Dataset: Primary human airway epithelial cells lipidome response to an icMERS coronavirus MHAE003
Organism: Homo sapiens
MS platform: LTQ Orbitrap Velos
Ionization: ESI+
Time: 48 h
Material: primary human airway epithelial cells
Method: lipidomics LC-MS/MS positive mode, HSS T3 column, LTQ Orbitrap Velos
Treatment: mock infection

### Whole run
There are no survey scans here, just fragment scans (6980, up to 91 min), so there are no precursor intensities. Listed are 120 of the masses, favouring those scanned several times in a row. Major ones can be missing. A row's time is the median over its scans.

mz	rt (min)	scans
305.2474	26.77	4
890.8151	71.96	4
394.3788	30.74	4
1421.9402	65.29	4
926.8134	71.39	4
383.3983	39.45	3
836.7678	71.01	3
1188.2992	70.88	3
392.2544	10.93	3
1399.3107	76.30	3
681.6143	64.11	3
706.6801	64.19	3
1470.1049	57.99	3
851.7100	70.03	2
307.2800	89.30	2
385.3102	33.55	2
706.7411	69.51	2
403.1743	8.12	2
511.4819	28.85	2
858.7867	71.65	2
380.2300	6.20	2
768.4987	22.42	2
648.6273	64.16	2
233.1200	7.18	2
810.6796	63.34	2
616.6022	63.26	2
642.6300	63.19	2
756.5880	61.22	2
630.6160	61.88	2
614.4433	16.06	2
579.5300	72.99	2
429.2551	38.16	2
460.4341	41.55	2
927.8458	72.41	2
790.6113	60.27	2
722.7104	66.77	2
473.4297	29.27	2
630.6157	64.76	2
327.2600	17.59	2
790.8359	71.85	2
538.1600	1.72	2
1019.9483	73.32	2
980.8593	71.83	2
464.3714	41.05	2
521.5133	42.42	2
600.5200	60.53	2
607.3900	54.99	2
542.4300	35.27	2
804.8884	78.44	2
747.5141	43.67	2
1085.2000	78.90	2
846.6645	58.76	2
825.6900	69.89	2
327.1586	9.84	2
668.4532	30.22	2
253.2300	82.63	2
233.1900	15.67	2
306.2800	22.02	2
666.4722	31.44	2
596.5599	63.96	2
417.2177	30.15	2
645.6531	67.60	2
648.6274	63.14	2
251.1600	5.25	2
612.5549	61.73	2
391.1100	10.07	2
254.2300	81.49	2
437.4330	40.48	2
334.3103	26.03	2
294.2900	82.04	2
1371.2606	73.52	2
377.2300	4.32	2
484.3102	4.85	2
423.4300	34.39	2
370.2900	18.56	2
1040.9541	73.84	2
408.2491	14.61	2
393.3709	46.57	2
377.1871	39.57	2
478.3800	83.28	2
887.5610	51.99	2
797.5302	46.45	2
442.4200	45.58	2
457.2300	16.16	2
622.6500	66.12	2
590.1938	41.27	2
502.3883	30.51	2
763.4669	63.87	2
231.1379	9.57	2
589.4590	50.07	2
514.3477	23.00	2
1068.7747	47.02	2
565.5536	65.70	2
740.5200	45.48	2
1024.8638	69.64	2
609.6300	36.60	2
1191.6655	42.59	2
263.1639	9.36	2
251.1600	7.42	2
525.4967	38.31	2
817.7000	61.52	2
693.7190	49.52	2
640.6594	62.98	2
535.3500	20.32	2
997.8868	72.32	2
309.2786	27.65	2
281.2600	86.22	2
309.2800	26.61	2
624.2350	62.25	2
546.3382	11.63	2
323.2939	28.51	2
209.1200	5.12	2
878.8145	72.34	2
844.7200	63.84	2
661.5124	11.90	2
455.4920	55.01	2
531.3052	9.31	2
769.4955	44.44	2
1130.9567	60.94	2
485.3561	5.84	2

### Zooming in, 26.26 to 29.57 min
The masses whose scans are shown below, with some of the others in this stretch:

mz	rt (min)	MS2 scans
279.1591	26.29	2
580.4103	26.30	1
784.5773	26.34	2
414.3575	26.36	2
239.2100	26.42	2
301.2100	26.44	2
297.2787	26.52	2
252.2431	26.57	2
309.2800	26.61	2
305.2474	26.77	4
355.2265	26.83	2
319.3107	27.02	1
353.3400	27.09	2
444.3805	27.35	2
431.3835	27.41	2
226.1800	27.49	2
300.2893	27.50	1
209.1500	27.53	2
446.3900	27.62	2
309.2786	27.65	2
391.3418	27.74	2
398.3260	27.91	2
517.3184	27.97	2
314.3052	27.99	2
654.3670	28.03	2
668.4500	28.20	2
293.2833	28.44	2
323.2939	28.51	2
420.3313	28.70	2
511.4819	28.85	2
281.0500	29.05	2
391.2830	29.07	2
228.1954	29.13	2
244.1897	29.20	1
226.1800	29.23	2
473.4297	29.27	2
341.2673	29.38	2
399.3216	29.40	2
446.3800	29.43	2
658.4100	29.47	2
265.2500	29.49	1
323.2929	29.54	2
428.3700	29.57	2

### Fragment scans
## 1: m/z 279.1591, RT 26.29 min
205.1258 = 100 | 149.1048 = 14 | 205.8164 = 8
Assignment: The ion is C16H23O4+. This scan alone may not settle the call. Much of the strong signal is not assigned to this ion.

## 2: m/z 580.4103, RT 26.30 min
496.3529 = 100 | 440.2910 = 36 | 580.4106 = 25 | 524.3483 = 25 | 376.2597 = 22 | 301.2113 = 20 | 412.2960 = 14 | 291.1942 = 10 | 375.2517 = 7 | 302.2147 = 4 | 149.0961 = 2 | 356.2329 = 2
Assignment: Best ion formula, uncertain: C35H54N3O4+. (p = 0.61).
Peak assignments:
  580.4106 = C35H54N3O4+ (precursor)
  524.3483 = C31H46N3O4+ (C4H8 lost)
  496.3529 = C30H46N3O3+ (C5H8O lost)
  440.2910 = C26H38N3O3+ (C9H16O lost)
  412.2960 = C25H38N3O2+ (C10H16O2 lost)
  376.2597 = C21H34N3O3+
  375.2517 = C23H35O4+
  301.2113 = C15H29N2O4+
  291.1942 = C18H27O3+

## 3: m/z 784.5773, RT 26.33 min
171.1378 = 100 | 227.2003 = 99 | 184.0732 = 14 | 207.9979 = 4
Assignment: [M+NH4]+ of C40H78O13; probably CCCCCCCCCCCC(=O)OCCOCCOCCOCCOCCOCCOCCOCCOCCOCCOC(=O)CCCCCCC or a near isomer. (p = 0.72).
Peak assignments:
  227.2003 = C14H27O2+
  171.1378 = C10H19O2+

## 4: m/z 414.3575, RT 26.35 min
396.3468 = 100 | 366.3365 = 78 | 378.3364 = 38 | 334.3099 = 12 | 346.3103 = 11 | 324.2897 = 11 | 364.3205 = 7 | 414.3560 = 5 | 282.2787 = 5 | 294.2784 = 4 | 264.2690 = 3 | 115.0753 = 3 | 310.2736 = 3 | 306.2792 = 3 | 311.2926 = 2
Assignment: The ion is C24H48NO4+. (p = 0.99).
Peak assignments:
  414.3560 = C24H48NO4+ (precursor)
  396.3468 = C24H46NO3+ (H2O lost)
  378.3364 = C24H44NO2+ (2 H2O lost)
  366.3365 = C23H44NO2+ (CH4O2 lost)
  364.3205 = C23H42NO2+
  346.3103 = C23H40NO+
  334.3099 = C22H40NO+
  324.2897 = C20H38NO2+ (C4H10O2 lost)
  282.2787 = C18H36NO+ (C6H12O3 lost)

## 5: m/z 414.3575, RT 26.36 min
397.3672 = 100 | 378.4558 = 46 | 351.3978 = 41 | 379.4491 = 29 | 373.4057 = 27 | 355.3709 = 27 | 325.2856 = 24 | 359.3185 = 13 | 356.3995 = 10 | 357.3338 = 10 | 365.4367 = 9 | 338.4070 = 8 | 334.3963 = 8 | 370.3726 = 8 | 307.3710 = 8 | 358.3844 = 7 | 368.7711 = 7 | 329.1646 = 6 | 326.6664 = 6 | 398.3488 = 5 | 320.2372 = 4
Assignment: Best ion formula, uncertain: C24H48NO4+. Much of the strong signal is not assigned to this ion.

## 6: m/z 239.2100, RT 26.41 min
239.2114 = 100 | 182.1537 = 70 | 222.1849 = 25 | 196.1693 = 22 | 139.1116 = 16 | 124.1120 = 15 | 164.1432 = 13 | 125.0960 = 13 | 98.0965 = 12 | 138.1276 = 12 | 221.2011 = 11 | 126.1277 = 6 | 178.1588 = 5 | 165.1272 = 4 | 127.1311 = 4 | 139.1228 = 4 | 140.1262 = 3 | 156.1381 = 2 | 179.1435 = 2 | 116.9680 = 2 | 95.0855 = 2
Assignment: The ion is C14H27N2O+. (p = 0.95).
Peak assignments:
  239.2114 = C14H27N2O+ (precursor)
  222.1849 = C14H24NO+ (NH3 lost)
  221.2011 = C14H25N2+ (H2O lost)
  196.1693 = C12H22NO+ (C2H5N lost)
  182.1537 = C11H20NO+ (C3H7N lost)
  178.1588 = C12H20N+ (C2H7NO lost)
  165.1272 = C11H17O+ (C3H10N2 lost)
  164.1432 = C11H18N+ (C3H9NO lost)
  139.1228 = C8H15N2+ (C6H12O lost)
  139.1116 = C9H15O+ (C5H12N2 lost)
  138.1276 = C9H16N+ (C5H11NO lost)
  126.1277 = C8H16N+ (C6H11NO lost)
  125.0960 = C8H13O+ (C6H14N2 lost)
  124.1120 = C8H14N+ (C6H13NO lost)
  98.0965 = C6H12N+ (C8H15NO lost)

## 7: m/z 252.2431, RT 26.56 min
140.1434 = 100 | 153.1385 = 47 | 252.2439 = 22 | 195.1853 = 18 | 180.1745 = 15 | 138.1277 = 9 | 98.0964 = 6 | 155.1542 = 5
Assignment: C15H30N3+; most likely C15H29N3 as [M+H]+. No structure assigned. (p = 0.98).
Peak assignments:
  252.2439 = C15H30N3+ (precursor)
  195.1853 = C12H23N2+ (C3H7N lost)
  180.1745 = C12H22N+ (C3H8N2 lost)
  155.1542 = C9H19N2+ (C6H11N lost)
  153.1385 = C9H17N2+ (C6H13N lost)
  140.1434 = C9H18N+ (C6H12N2 lost)
  138.1277 = C9H16N+ (C6H14N2 lost)
  98.0964 = C6H12N+ (C9H18N2 lost)

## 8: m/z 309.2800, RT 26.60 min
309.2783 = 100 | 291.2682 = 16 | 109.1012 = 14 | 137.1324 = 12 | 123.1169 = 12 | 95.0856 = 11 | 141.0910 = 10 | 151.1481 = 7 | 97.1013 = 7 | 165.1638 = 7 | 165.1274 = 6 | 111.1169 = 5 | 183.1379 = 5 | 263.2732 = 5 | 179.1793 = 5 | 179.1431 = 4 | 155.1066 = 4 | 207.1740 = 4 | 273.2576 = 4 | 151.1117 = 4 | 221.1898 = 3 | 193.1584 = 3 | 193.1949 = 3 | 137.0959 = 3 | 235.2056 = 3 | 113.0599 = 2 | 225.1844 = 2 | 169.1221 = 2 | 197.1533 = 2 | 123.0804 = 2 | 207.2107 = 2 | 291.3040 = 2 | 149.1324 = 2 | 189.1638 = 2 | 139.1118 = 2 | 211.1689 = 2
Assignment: The ion is C20H37O2+. (p = 1.00).
Peak assignments:
  309.2783 = C20H37O2+ (precursor)
  291.2682 = C20H35O+ (H2O lost)
  273.2576 = C20H33+ (2 H2O lost)
  263.2732 = C19H35+ (CH2O2 lost)
  235.2056 = C16H27O+ (C4H10O lost)
  225.1844 = C14H25O2+ (C6H12 lost)
  221.1898 = C15H25O+ (C5H12O lost)
  211.1689 = C13H23O2+ (C7H14 lost)
  207.2107 = C15H27+ (C5H10O2 lost)
  207.1740 = C14H23O+ (C6H14O lost)
  197.1533 = C12H21O2+ (C8H16 lost)
  193.1949 = C14H25+ (C6H12O2 lost)
  193.1584 = C13H21O+ (C7H16O lost)
  183.1379 = C11H19O2+ (C9H18 lost)
  179.1793 = C13H23+ (C7H14O2 lost)
  179.1431 = C12H19O+ (C8H18O lost)
  169.1221 = C10H17O2+ (C10H20 lost)
  165.1638 = C12H21+ (C8H16O2 lost)
  165.1274 = C11H17O+ (C9H20O lost)
  155.1066 = C9H15O2+ (C11H22 lost)
  151.1481 = C11H19+ (C9H18O2 lost)
  151.1117 = C10H15O+ (C10H22O lost)
  149.1324 = C11H17+ (C9H20O2 lost)
  141.0910 = C8H13O2+ (C12H24 lost)
  139.1118 = C9H15O+ (C11H22O lost)
  137.1324 = C10H17+ (C10H20O2 lost)
  137.0959 = C9H13O+ (C11H24O lost)
  123.1169 = C9H15+ (C11H22O2 lost)
  123.0804 = C8H11O+ (C12H26O lost)
  113.0599 = C6H9O2+ (C14H28 lost)
  111.1169 = C8H15+ (C12H22O2 lost)
  109.1012 = C8H13+
  97.1013 = C7H13+
  95.0856 = C7H11+

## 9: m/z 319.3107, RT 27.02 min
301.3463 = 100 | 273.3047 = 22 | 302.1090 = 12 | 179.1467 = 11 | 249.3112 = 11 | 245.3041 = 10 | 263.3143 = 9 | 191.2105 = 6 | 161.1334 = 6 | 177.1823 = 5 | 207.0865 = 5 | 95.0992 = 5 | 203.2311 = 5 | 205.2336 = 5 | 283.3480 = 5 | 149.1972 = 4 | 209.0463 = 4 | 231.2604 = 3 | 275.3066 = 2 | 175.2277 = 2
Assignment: Losses from the precursor: CH2O2 to 273.3047. By mass alone: 161.1334 C12H17+.

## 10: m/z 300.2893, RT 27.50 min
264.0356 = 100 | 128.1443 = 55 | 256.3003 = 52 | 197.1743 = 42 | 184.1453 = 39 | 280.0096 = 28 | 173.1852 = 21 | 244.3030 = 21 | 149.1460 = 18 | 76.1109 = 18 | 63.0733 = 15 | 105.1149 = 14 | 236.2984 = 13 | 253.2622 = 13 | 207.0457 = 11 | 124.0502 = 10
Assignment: C18H38NO2+; most likely C18H37NO2 as [M+H]+. No structure assigned. Much of the strong signal is not assigned to this ion.

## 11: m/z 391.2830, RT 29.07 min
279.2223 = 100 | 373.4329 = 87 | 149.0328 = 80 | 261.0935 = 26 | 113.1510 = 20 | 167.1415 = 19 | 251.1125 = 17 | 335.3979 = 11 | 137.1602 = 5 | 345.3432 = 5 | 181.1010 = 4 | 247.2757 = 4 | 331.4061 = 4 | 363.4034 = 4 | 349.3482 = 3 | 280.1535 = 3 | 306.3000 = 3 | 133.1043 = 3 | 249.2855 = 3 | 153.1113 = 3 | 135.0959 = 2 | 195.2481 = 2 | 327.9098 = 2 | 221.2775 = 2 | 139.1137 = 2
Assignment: The ion is C24H39O4+. This scan alone may not settle the call. Much of the strong signal is not assigned to this ion.

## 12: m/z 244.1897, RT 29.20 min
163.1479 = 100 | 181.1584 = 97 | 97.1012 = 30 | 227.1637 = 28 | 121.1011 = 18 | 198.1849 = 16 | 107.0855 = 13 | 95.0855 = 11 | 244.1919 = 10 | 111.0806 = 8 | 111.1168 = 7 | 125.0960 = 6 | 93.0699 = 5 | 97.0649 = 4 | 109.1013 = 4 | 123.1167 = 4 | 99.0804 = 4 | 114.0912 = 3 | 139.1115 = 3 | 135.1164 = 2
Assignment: The ion is C13H26NO3+. (p = 1.00).
Peak assignments:
  244.1919 = C13H26NO3+ (precursor)
  227.1637 = C13H23O3+ (NH3 lost)
  198.1849 = C12H24NO+ (CH2O2 lost)
  181.1584 = C12H21O+ (CH5NO2 lost)
  163.1479 = C12H19+
  125.0960 = C8H13O+ (C5H13NO2 lost)
  121.1011 = C9H13+
  111.1168 = C8H15+ (C5H11NO3 lost)
  111.0806 = C7H11O+ (C6H15NO2 lost)
  109.1013 = C8H13+ (C5H13NO3 lost)
  107.0855 = C8H11+
  97.1012 = C7H13+ (C6H13NO3 lost)
  97.0649 = C6H9O+ (C7H17NO2 lost)
  95.0855 = C7H11+ (C6H15NO3 lost)
  93.0699 = C7H9+

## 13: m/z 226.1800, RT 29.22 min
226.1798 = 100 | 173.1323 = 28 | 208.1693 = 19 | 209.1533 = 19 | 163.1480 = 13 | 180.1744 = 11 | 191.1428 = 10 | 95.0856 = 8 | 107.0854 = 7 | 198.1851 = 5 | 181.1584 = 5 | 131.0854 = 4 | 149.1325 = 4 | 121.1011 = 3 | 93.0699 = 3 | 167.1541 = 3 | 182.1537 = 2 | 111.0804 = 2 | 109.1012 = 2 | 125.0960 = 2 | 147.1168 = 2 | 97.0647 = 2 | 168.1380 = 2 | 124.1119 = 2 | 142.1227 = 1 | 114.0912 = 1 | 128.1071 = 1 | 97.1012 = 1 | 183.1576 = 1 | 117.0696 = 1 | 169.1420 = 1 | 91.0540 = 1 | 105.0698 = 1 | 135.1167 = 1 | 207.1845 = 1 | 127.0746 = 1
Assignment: The ion is C13H24NO2+. (p = 1.00).
Peak assignments:
  226.1798 = C13H24NO2+ (precursor)
  209.1533 = C13H21O2+ (NH3 lost)
  208.1693 = C13H22NO+ (H2O lost)
  198.1851 = C12H24NO+ (CO lost)
  191.1428 = C13H19O+ (H2O + NH3 lost)
  182.1537 = C11H20NO+ (C2H4O lost)
  181.1584 = C12H21O+ (CH3NO lost)
  180.1744 = C12H22N+ (CH2O2 lost)
  173.1323 = C13H17+ (2 H2O + NH3 lost)
  168.1380 = C10H18NO+ (C3H6O lost)
  163.1480 = C12H19+ (CH5NO2 lost)
  149.1325 = C11H17+ (C2H7NO2 lost)
  147.1168 = C11H15+
  142.1227 = C8H16NO+ (C5H8O lost)
  131.0854 = C10H11+
  128.1071 = C7H14NO+ (C6H10O lost)
  125.0960 = C8H13O+ (C5H11NO lost)
  124.1119 = C8H14N+ (C5H10O2 lost)
  121.1011 = C9H13+ (C4H11NO2 lost)
  114.0912 = C6H12NO+ (C7H12O lost)
  111.0804 = C7H11O+ (C6H13NO lost)
  109.1012 = C8H13+ (C5H11NO2 lost)
  107.0854 = C8H11+ (C5H13NO2 lost)
  97.0647 = C6H9O+ (C7H15NO lost)
  95.0856 = C7H11+ (C6H13NO2 lost)
  93.0699 = C7H9+ (C6H15NO2 lost)

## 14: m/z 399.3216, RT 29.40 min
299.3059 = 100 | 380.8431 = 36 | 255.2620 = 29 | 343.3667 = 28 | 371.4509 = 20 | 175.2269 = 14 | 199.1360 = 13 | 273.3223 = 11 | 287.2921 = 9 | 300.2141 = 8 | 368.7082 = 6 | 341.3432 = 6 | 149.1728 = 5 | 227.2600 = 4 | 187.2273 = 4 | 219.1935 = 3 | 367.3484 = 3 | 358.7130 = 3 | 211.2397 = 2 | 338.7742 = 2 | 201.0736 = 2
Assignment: Best ion formula, uncertain: C27H43O2+. This scan alone may not settle the call. Much of the strong signal is not assigned to this ion.

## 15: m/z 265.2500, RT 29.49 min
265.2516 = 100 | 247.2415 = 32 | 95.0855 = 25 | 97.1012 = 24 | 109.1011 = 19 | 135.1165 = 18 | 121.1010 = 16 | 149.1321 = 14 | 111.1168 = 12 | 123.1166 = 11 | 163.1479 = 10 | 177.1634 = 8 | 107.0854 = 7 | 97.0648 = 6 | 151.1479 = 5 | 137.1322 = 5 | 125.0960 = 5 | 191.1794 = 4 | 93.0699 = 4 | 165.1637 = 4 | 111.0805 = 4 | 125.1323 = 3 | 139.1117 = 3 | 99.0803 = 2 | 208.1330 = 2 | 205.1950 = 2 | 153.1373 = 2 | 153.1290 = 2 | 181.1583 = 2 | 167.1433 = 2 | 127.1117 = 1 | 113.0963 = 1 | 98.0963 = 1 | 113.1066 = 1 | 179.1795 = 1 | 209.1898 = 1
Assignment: The ion is C18H33O+. (p = 1.00). Class: Fatty Acyls.
Peak assignments:
  265.2516 = C18H33O+ (precursor)
  247.2415 = C18H31+ (H2O lost)
  205.1950 = C15H25+ (C3H8O lost)
  191.1794 = C14H23+ (C4H10O lost)
  181.1583 = C12H21O+ (C6H12 lost)
  177.1634 = C13H21+ (C5H12O lost)
  167.1433 = C11H19O+ (C7H14 lost)
  165.1637 = C12H21+ (C6H12O lost)
  163.1479 = C12H19+ (C6H14O lost)
  151.1479 = C11H19+ (C7H14O lost)
  149.1321 = C11H17+ (C7H16O lost)
  139.1117 = C9H15O+ (C9H18 lost)
  137.1322 = C10H17+ (C8H16O lost)
  135.1165 = C10H15+ (C8H18O lost)
  127.1117 = C8H15O+ (C10H18 lost)
  125.1323 = C9H17+ (C9H16O lost)
  125.0960 = C8H13O+ (C10H20 lost)
  123.1166 = C9H15+ (C9H18O lost)
  121.1010 = C9H13+ (C9H20O lost)
  113.0963 = C7H13O+ (C11H20 lost)
  111.1168 = C8H15+ (C10H18O lost)
  111.0805 = C7H11O+ (C11H22 lost)
  109.1011 = C8H13+ (C10H20O lost)
  107.0854 = C8H11+ (C10H22O lost)
  99.0803 = C6H11O+ (C12H22 lost)
  97.1012 = C7H13+ (C11H20O lost)
  97.0648 = C6H9O+ (C12H24 lost)
  95.0855 = C7H11+ (C11H22O lost)
  93.0699 = C7H9+ (C11H24O lost)

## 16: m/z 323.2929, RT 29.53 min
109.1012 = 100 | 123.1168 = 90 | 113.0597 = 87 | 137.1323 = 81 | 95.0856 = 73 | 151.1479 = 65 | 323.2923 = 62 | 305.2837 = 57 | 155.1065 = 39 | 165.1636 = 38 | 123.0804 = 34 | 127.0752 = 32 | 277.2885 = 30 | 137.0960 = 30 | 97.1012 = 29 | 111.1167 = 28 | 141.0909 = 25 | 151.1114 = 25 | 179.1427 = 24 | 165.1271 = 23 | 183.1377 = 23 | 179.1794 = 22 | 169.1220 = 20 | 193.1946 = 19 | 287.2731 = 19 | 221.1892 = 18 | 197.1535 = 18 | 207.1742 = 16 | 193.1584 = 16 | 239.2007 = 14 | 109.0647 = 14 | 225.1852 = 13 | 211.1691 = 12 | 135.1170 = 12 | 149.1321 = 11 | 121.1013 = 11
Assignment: Best ion formula, uncertain: C21H39O2+. (p = 0.78).
Peak assignments:
  323.2923 = C21H39O2+ (precursor)
  305.2837 = C21H37O+ (H2O lost)
  287.2731 = C21H35+ (2 H2O lost)
  277.2885 = C20H37+ (CH2O2 lost)
  239.2007 = C15H27O2+ (C6H12 lost)
  225.1852 = C14H25O2+ (C7H14 lost)
  221.1892 = C15H25O+ (C6H14O lost)
  211.1691 = C13H23O2+ (C8H16 lost)
  207.1742 = C14H23O+ (C7H16O lost)
  197.1535 = C12H21O2+ (C9H18 lost)
  193.1946 = C14H25+ (C7H14O2 lost)
  193.1584 = C13H21O+ (C8H18O lost)
  183.1377 = C11H19O2+ (C10H20 lost)
  179.1794 = C13H23+ (C8H16O2 lost)
  179.1427 = C12H19O+ (C9H20O lost)
  169.1220 = C10H17O2+ (C11H22 lost)
  165.1636 = C12H21+ (C9H18O2 lost)
  165.1271 = C11H17O+ (C10H22O lost)
  155.1065 = C9H15O2+ (C12H24 lost)
  151.1479 = C11H19+ (C10H20O2 lost)
  151.1114 = C10H15O+ (C11H24O lost)
  149.1321 = C11H17+ (C10H22O2 lost)
  141.0909 = C8H13O2+ (C13H26 lost)
  137.1323 = C10H17+ (C11H22O2 lost)
  137.0960 = C9H13O+ (C12H26O lost)
  135.1170 = C10H15+ (C11H24O2 lost)
  127.0752 = C7H11O2+ (C14H28 lost)
  123.1168 = C9H15+
  123.0804 = C8H11O+
  121.1013 = C9H13+
  113.0597 = C6H9O2+
  111.1167 = C8H15+
  109.1012 = C8H13+
  109.0647 = C7H9O+
  97.1012 = C7H13+
  95.0856 = C7H11+

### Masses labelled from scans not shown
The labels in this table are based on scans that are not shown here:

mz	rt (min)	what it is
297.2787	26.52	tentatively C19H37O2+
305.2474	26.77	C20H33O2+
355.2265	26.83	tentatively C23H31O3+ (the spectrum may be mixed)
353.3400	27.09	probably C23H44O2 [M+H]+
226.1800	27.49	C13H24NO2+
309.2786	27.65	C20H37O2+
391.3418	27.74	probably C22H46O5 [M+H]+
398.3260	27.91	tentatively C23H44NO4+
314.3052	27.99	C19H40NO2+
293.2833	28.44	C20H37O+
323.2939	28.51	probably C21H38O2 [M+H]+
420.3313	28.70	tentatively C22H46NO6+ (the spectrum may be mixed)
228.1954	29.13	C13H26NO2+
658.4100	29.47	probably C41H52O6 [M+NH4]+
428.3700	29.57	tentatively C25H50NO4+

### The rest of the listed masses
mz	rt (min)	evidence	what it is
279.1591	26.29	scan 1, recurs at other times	probably C16H23O4+ (the spectrum may be mixed) (perhaps background, or a peak's tail)
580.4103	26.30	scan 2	tentatively C35H54N3O4+
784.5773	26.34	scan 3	likely CCCCCCCCCCCC(=O)OCCOCCOCCOCCOCCOCCOCCOCCOCCOCCOC(=O)CCCCCCC or an isomer, C40H78O13 [M+NH4]+, usually a lab contaminant
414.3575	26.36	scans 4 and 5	C24H48NO4+
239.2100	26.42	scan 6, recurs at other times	C14H27N2O+ (perhaps background, or a peak's tail)
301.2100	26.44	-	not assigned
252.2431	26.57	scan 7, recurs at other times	probably C15H29N3 [M+H]+ (perhaps background, or a peak's tail)
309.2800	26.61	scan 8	C20H37O2+
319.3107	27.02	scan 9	not assigned
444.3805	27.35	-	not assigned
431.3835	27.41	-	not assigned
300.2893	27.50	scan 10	probably C18H37NO2 [M+H]+ (the spectrum may be mixed)
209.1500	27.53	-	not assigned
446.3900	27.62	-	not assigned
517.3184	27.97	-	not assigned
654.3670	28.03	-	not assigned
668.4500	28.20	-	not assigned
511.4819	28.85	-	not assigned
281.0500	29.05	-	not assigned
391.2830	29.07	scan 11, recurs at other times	probably C24H39O4+ (the spectrum may be mixed) (perhaps background, or a peak's tail)
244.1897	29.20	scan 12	C13H26NO3+
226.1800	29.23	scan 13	C13H24NO2+
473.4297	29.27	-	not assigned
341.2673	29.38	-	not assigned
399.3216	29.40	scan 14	tentatively C27H43O2+ (the spectrum may be mixed)
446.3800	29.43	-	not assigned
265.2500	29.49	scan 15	C18H33O+
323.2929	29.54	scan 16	tentatively C21H39O2+